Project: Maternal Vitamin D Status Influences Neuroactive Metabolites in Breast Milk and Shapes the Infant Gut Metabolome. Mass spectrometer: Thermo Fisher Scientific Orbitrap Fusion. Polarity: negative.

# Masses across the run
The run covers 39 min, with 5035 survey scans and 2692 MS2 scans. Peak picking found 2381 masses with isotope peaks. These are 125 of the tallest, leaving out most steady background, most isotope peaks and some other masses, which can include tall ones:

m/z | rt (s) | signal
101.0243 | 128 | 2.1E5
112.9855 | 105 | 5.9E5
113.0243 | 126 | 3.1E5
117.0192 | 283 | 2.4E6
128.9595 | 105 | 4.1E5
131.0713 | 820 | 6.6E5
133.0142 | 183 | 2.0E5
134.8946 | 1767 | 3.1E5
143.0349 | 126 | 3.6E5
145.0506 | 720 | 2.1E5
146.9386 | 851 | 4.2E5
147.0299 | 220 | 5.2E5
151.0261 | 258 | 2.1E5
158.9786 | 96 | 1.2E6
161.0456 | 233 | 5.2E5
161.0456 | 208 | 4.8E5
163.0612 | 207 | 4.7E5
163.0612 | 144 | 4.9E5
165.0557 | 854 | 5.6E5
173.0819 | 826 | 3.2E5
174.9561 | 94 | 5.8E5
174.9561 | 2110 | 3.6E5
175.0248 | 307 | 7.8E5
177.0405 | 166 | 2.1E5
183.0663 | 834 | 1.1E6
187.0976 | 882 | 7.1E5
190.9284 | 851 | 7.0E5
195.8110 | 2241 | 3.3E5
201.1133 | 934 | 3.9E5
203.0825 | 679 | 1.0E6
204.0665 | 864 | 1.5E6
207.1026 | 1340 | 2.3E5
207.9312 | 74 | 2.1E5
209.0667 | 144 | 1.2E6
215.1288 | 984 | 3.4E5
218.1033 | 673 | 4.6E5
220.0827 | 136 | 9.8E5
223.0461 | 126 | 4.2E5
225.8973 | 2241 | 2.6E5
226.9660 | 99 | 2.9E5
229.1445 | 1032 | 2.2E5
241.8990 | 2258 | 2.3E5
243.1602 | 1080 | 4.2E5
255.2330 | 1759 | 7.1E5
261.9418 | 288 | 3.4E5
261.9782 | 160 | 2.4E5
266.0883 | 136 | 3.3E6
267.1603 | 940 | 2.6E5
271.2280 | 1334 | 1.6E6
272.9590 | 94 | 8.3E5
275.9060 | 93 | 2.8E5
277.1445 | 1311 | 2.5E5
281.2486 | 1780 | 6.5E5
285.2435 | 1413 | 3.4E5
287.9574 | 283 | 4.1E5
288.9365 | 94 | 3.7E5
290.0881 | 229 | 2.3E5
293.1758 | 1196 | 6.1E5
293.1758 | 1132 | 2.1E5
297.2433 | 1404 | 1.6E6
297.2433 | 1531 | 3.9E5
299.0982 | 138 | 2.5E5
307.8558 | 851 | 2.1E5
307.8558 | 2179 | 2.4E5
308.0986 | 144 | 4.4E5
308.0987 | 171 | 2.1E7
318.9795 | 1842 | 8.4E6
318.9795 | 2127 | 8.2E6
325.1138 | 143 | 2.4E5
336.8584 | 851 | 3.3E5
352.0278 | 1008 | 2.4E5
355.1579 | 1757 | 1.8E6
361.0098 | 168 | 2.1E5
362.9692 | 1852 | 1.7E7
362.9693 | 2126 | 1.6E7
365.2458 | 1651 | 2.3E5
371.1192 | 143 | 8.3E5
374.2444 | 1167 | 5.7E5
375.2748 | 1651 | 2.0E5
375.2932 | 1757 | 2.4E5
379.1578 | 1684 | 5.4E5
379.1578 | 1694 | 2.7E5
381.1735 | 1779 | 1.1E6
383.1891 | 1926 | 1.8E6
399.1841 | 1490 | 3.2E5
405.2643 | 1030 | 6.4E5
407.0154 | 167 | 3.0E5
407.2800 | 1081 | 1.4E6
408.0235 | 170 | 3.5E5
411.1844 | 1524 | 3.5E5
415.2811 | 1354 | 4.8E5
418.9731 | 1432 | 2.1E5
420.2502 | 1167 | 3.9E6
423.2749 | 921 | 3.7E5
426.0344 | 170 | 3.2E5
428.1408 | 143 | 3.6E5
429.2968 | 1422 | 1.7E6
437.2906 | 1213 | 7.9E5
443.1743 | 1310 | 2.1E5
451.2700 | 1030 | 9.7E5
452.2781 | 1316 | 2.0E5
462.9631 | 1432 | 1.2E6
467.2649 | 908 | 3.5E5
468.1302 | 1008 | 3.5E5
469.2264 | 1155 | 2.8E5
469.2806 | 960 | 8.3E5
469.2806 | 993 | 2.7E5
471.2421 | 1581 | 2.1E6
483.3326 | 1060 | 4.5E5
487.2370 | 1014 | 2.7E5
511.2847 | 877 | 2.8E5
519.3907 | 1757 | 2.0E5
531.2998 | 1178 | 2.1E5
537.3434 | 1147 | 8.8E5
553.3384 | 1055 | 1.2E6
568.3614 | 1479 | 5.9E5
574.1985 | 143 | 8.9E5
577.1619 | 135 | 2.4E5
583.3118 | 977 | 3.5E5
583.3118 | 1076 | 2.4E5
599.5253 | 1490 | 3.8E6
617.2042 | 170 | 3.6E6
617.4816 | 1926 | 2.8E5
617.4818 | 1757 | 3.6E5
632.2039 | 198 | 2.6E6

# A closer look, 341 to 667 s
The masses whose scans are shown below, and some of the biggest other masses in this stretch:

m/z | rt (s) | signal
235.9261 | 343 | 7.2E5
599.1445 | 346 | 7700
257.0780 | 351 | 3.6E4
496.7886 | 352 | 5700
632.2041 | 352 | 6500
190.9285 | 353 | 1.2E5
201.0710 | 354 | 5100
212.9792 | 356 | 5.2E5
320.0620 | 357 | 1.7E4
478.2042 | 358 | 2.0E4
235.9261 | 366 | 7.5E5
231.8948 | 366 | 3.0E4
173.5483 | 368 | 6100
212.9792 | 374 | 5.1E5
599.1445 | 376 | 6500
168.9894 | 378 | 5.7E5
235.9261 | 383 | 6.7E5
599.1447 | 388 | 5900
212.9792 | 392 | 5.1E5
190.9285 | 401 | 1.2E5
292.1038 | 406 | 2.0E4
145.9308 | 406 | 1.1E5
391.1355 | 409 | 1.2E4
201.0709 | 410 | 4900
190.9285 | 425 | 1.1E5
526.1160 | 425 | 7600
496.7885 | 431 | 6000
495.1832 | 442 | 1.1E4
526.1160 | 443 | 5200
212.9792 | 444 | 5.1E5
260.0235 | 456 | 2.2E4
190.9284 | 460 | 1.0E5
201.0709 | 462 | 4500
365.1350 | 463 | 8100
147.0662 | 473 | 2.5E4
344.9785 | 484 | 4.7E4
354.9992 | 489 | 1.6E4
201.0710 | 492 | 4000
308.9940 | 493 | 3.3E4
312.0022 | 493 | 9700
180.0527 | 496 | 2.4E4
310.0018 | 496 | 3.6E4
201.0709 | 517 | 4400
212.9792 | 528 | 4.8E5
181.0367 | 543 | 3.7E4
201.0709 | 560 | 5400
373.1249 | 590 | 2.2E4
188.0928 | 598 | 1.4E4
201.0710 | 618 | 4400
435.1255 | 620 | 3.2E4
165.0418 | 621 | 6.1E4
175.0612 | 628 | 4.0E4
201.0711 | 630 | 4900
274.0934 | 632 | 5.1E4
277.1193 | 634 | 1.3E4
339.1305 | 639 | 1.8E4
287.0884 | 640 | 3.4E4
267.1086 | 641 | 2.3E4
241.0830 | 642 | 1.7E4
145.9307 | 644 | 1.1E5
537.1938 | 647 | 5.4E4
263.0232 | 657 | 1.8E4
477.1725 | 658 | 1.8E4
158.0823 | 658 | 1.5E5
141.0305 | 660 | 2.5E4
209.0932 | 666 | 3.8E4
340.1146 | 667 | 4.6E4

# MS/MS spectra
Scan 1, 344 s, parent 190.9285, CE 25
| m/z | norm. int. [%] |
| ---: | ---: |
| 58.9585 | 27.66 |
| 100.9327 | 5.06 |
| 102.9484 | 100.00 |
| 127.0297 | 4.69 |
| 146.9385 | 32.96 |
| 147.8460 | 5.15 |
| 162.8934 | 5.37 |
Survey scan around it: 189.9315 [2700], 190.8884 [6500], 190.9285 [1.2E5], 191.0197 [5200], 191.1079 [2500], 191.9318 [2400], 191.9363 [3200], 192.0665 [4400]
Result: Reads as inorganic or metal-containing ion. Confidence 0.80.

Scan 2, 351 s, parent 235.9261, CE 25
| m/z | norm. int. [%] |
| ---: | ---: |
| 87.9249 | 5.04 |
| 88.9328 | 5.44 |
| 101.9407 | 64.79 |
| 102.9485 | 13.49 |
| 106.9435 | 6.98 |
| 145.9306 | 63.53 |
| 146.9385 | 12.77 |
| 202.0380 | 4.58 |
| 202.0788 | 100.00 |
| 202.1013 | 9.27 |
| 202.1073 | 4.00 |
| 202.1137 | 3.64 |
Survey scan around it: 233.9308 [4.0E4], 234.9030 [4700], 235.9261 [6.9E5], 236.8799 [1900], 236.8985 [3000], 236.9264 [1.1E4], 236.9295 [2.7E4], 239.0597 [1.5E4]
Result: Reads as inorganic or metal-containing ion. Confidence 0.80.

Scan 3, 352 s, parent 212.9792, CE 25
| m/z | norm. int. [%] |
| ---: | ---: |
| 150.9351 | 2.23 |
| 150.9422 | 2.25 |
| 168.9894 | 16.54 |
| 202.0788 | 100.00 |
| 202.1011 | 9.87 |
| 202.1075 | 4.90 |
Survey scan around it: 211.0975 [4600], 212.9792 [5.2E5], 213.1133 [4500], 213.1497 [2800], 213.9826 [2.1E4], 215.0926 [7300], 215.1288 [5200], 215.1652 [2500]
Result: Composition C4F7O2-; not identified further. Some main peaks are unassigned, so the spectrum may be mixed.

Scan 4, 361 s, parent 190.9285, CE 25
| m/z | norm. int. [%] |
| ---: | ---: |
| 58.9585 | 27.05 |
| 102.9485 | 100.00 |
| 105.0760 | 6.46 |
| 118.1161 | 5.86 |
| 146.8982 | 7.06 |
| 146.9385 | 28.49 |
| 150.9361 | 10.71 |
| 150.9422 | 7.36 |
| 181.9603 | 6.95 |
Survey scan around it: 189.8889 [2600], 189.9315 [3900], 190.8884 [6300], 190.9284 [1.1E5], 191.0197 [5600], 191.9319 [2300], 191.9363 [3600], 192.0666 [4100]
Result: Reads as inorganic or metal-containing ion. Confidence 0.80.

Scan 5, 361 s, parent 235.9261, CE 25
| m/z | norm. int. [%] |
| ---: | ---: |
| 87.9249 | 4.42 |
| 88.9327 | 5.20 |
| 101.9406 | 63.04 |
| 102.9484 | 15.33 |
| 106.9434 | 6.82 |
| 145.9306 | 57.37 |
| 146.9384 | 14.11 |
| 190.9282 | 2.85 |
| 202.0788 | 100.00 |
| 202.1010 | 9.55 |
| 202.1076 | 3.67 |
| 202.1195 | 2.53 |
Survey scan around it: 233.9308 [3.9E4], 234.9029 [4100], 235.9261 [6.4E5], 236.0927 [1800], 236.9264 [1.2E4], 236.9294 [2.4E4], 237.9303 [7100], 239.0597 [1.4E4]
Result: Reads as inorganic or metal-containing ion. Confidence 0.80.

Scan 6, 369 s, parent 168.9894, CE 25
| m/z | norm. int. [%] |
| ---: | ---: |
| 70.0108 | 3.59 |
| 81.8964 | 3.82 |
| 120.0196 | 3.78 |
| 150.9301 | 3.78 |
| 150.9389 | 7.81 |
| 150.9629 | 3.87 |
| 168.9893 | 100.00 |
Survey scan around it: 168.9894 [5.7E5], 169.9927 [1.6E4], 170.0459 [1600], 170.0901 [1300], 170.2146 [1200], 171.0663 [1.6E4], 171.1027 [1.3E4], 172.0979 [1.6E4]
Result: Reads as inorganic or metal-containing ion. Confidence 0.65.

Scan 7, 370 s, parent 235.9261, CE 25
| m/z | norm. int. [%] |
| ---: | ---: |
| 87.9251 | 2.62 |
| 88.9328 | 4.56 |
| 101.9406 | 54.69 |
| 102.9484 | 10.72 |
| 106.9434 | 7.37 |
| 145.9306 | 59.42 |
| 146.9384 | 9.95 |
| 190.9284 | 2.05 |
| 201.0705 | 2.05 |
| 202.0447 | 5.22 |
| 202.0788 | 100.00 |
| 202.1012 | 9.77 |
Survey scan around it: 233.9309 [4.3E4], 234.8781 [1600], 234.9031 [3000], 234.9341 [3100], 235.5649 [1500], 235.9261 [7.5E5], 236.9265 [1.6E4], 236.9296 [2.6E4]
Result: Reads as inorganic or metal-containing ion. Confidence 0.80.

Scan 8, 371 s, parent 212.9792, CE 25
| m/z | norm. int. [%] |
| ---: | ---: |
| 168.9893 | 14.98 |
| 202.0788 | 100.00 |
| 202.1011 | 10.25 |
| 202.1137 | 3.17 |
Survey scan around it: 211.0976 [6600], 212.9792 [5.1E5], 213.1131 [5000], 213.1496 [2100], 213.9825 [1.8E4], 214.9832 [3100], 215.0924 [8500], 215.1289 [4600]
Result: Composition C4F7O2-; not identified further. Some main peaks are unassigned, so the spectrum may be mixed.

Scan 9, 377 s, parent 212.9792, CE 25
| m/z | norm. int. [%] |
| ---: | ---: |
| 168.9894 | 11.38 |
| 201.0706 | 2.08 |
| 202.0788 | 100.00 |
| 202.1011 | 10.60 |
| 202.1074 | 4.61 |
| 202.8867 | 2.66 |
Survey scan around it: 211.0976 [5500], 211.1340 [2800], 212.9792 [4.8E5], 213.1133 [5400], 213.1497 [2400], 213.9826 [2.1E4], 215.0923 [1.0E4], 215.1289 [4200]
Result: Composition C4F7O2-; not identified further. Some main peaks are unassigned, so the spectrum may be mixed.

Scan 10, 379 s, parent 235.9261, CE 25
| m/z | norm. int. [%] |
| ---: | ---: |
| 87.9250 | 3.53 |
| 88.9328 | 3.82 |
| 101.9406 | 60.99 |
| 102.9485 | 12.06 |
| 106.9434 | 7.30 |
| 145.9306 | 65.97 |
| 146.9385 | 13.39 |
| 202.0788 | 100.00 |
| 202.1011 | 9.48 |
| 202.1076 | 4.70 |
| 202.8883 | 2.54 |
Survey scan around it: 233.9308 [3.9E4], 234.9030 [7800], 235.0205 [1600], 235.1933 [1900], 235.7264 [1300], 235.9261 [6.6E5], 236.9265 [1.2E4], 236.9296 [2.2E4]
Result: Reads as inorganic or metal-containing ion. Confidence 0.80.

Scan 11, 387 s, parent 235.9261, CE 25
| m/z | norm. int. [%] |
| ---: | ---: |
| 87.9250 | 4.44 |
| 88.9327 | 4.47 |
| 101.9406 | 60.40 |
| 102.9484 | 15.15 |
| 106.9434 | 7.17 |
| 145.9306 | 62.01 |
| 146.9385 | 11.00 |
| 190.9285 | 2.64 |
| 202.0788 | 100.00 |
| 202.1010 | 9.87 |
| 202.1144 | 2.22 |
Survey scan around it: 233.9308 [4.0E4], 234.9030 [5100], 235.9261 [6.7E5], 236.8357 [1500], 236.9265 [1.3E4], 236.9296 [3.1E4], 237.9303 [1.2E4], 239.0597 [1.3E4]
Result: Reads as inorganic or metal-containing ion. Confidence 0.80.

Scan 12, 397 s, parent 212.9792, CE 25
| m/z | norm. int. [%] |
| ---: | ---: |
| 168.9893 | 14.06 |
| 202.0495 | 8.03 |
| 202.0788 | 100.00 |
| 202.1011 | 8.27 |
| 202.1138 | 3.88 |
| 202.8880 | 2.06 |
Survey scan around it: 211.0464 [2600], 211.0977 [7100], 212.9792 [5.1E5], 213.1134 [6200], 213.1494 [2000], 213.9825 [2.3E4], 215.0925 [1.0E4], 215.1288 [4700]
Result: Composition C4F7O2-; not identified further. Some main peaks are unassigned, so the spectrum may be mixed.

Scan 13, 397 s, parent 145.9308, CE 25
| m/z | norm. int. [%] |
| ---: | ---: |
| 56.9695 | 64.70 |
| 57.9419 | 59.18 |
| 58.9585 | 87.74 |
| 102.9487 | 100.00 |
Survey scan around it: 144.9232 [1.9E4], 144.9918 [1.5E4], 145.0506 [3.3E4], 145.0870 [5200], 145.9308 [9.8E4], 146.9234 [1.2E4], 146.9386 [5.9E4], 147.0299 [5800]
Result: Reads as inorganic or metal-containing ion. Confidence 0.65.

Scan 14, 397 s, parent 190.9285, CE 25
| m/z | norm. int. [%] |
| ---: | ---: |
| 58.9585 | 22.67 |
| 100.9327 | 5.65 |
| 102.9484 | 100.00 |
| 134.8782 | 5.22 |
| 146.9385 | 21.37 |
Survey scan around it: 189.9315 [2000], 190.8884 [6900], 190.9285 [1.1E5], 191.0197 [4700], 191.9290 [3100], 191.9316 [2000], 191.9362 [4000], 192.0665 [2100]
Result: Reads as inorganic or metal-containing ion. Confidence 0.80.

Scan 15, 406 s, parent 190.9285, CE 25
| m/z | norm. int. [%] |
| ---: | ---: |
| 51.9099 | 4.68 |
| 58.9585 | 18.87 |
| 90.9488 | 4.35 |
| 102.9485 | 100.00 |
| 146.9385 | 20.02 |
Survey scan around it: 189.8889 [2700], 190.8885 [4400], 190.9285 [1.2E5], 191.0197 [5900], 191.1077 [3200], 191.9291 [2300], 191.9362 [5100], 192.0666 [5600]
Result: Reads as inorganic or metal-containing ion. Confidence 0.80.

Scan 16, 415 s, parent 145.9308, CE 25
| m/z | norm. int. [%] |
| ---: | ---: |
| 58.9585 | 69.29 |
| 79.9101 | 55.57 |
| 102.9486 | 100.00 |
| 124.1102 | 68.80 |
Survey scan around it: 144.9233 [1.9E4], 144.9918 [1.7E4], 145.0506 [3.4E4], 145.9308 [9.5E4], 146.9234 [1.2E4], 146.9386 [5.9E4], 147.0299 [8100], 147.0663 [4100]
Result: Reads as inorganic or metal-containing ion. Confidence 0.65.

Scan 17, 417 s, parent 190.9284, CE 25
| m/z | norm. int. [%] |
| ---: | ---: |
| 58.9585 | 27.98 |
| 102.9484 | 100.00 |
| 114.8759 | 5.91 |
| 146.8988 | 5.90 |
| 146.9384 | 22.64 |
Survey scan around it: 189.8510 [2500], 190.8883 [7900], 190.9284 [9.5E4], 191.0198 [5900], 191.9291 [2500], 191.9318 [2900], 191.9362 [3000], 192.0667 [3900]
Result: Reads as inorganic or metal-containing ion. Confidence 0.80.

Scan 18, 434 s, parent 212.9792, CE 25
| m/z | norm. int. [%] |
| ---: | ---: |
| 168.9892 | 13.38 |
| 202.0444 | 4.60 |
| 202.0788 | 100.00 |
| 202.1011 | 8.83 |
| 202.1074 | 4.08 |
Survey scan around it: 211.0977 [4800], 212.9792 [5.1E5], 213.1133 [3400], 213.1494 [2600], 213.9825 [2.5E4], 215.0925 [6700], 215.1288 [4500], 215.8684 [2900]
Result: Composition C4F7O2-; not identified further. Some main peaks are unassigned, so the spectrum may be mixed.

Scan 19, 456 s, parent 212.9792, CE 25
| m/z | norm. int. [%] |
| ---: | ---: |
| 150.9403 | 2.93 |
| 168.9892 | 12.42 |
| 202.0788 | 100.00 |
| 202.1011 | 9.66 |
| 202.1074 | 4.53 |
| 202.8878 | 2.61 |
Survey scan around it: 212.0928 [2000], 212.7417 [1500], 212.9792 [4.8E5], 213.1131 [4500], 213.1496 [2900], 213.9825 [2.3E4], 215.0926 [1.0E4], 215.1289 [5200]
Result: Composition C4F7O2-; not identified further. Some main peaks are unassigned, so the spectrum may be mixed.

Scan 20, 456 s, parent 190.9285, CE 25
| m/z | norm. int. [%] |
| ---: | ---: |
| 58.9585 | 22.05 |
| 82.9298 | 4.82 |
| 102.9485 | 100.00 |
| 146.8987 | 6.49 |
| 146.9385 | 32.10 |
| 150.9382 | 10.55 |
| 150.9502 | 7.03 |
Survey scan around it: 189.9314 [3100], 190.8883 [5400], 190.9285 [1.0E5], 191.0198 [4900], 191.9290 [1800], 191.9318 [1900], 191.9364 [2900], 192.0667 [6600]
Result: Reads as inorganic or metal-containing ion. Confidence 0.80.

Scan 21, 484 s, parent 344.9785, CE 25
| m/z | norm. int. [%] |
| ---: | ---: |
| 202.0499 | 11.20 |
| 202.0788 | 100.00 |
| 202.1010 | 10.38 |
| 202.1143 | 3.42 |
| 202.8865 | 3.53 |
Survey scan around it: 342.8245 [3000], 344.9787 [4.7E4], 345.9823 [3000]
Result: Candidate ion formulas, none certain: C16H11BrClN2-, score 0.20.

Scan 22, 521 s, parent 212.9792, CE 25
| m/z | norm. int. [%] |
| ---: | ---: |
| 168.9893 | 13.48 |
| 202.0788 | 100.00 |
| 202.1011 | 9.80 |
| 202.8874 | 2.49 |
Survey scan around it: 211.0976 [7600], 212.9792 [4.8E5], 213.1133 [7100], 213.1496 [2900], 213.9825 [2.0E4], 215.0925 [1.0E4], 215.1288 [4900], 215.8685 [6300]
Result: Composition C4F7O2-; not identified further. Some main peaks are unassigned, so the spectrum may be mixed.

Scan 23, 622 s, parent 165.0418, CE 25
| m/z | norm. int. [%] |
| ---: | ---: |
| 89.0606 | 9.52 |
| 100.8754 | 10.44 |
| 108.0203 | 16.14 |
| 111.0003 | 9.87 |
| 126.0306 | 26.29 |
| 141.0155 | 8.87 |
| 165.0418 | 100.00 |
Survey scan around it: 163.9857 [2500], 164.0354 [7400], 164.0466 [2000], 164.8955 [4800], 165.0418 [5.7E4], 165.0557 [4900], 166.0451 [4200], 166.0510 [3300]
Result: Composition C6H5N4O2-; not identified further. Confidence 0.99.
Fragment ions:
  108.0203 C4H2N3O- (loss of C2H3NO)
  126.0306 C4H4N3O2- (loss of C2HN)
  165.0418 C6H5N4O2- (precursor)

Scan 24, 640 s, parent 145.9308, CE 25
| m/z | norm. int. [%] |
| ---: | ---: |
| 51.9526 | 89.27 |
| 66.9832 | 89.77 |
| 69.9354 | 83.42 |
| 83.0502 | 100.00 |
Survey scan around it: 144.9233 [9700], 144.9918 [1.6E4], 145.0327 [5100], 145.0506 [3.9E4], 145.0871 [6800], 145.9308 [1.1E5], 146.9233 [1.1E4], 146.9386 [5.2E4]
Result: Reads as inorganic or metal-containing ion. Confidence 0.65.

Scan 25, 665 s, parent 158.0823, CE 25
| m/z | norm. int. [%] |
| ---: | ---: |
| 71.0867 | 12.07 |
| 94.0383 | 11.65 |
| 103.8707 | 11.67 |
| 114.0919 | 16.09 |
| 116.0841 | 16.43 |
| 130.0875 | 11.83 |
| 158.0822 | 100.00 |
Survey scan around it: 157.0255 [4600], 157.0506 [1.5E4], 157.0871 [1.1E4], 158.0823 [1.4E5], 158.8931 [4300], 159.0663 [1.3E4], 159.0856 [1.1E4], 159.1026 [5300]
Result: Composition C7H12NO3-; not identified further. Confidence 0.95.
Structure candidates for C7H13NO3 [M-H]-, most likely first:
  2-formamido-4-methylpentanoic acid, CC(C)CC(NC=O)C(=O)O (0.20)
  2-formamido-3-methylpentanoic acid, CCC(C)C(NC=O)C(=O)O (0.09)
  other (0.71)
Fragment ions:
  71.0867 C5H11- (loss of C2HNO3)
  114.0919 C6H12NO- (loss of CO2)
  130.0875 C6H12NO2- (loss of CO)
  158.0822 C7H12NO3- (precursor)

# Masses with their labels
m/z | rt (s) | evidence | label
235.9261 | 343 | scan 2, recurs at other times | probably an inorganic or metal-containing ion (perhaps background, or a peak's tail)
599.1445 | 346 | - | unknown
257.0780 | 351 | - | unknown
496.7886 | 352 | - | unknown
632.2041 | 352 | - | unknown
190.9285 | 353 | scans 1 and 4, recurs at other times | probably an inorganic or metal-containing ion (perhaps background, or a peak's tail)
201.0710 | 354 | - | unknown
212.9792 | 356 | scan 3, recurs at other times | probably C4F7O2- (the spectrum may be mixed) (perhaps background, or a peak's tail)
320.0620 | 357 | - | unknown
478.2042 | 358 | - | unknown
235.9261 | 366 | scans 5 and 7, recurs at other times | probably an inorganic or metal-containing ion (perhaps background, or a peak's tail)
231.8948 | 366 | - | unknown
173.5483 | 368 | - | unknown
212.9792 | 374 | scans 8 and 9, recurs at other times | probably C4F7O2- (the spectrum may be mixed) (perhaps background, or a peak's tail)
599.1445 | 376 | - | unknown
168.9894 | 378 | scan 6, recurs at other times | probably an inorganic or metal-containing ion (perhaps background, or a peak's tail)
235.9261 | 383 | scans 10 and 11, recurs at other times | probably an inorganic or metal-containing ion (perhaps background, or a peak's tail)
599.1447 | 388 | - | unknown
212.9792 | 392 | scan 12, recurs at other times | probably C4F7O2- (the spectrum may be mixed) (perhaps background, or a peak's tail)
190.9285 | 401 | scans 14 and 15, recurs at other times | probably an inorganic or metal-containing ion (perhaps background, or a peak's tail)
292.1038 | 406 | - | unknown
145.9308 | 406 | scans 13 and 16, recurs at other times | probably an inorganic or metal-containing ion (perhaps background, or a peak's tail)
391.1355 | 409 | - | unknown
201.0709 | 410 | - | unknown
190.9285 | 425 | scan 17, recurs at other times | probably an inorganic or metal-containing ion (perhaps background, or a peak's tail)
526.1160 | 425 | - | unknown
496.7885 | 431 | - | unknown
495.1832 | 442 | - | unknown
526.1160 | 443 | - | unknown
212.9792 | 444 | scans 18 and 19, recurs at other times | probably C4F7O2- (the spectrum may be mixed) (perhaps background, or a peak's tail)
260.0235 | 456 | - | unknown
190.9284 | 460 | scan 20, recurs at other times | probably an inorganic or metal-containing ion (perhaps background, or a peak's tail)
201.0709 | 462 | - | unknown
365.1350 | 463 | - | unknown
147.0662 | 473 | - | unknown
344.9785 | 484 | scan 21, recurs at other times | unknown (perhaps background, or a peak's tail)
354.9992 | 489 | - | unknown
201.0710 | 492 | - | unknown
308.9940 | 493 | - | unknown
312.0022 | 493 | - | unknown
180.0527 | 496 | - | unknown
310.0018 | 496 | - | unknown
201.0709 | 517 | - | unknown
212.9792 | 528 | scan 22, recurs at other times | probably C4F7O2- (the spectrum may be mixed) (perhaps background, or a peak's tail)
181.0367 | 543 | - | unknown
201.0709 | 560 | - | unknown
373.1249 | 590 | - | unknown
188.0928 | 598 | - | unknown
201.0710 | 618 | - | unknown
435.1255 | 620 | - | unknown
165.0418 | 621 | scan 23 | C6H5N4O2-
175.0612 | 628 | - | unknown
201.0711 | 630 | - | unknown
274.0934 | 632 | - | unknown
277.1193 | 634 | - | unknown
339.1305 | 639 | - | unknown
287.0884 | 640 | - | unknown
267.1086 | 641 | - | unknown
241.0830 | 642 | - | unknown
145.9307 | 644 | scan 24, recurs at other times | probably an inorganic or metal-containing ion (perhaps background, or a peak's tail)
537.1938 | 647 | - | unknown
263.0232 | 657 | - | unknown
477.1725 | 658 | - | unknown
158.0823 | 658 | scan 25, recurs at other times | C7H12NO3- (perhaps background, or a peak's tail)
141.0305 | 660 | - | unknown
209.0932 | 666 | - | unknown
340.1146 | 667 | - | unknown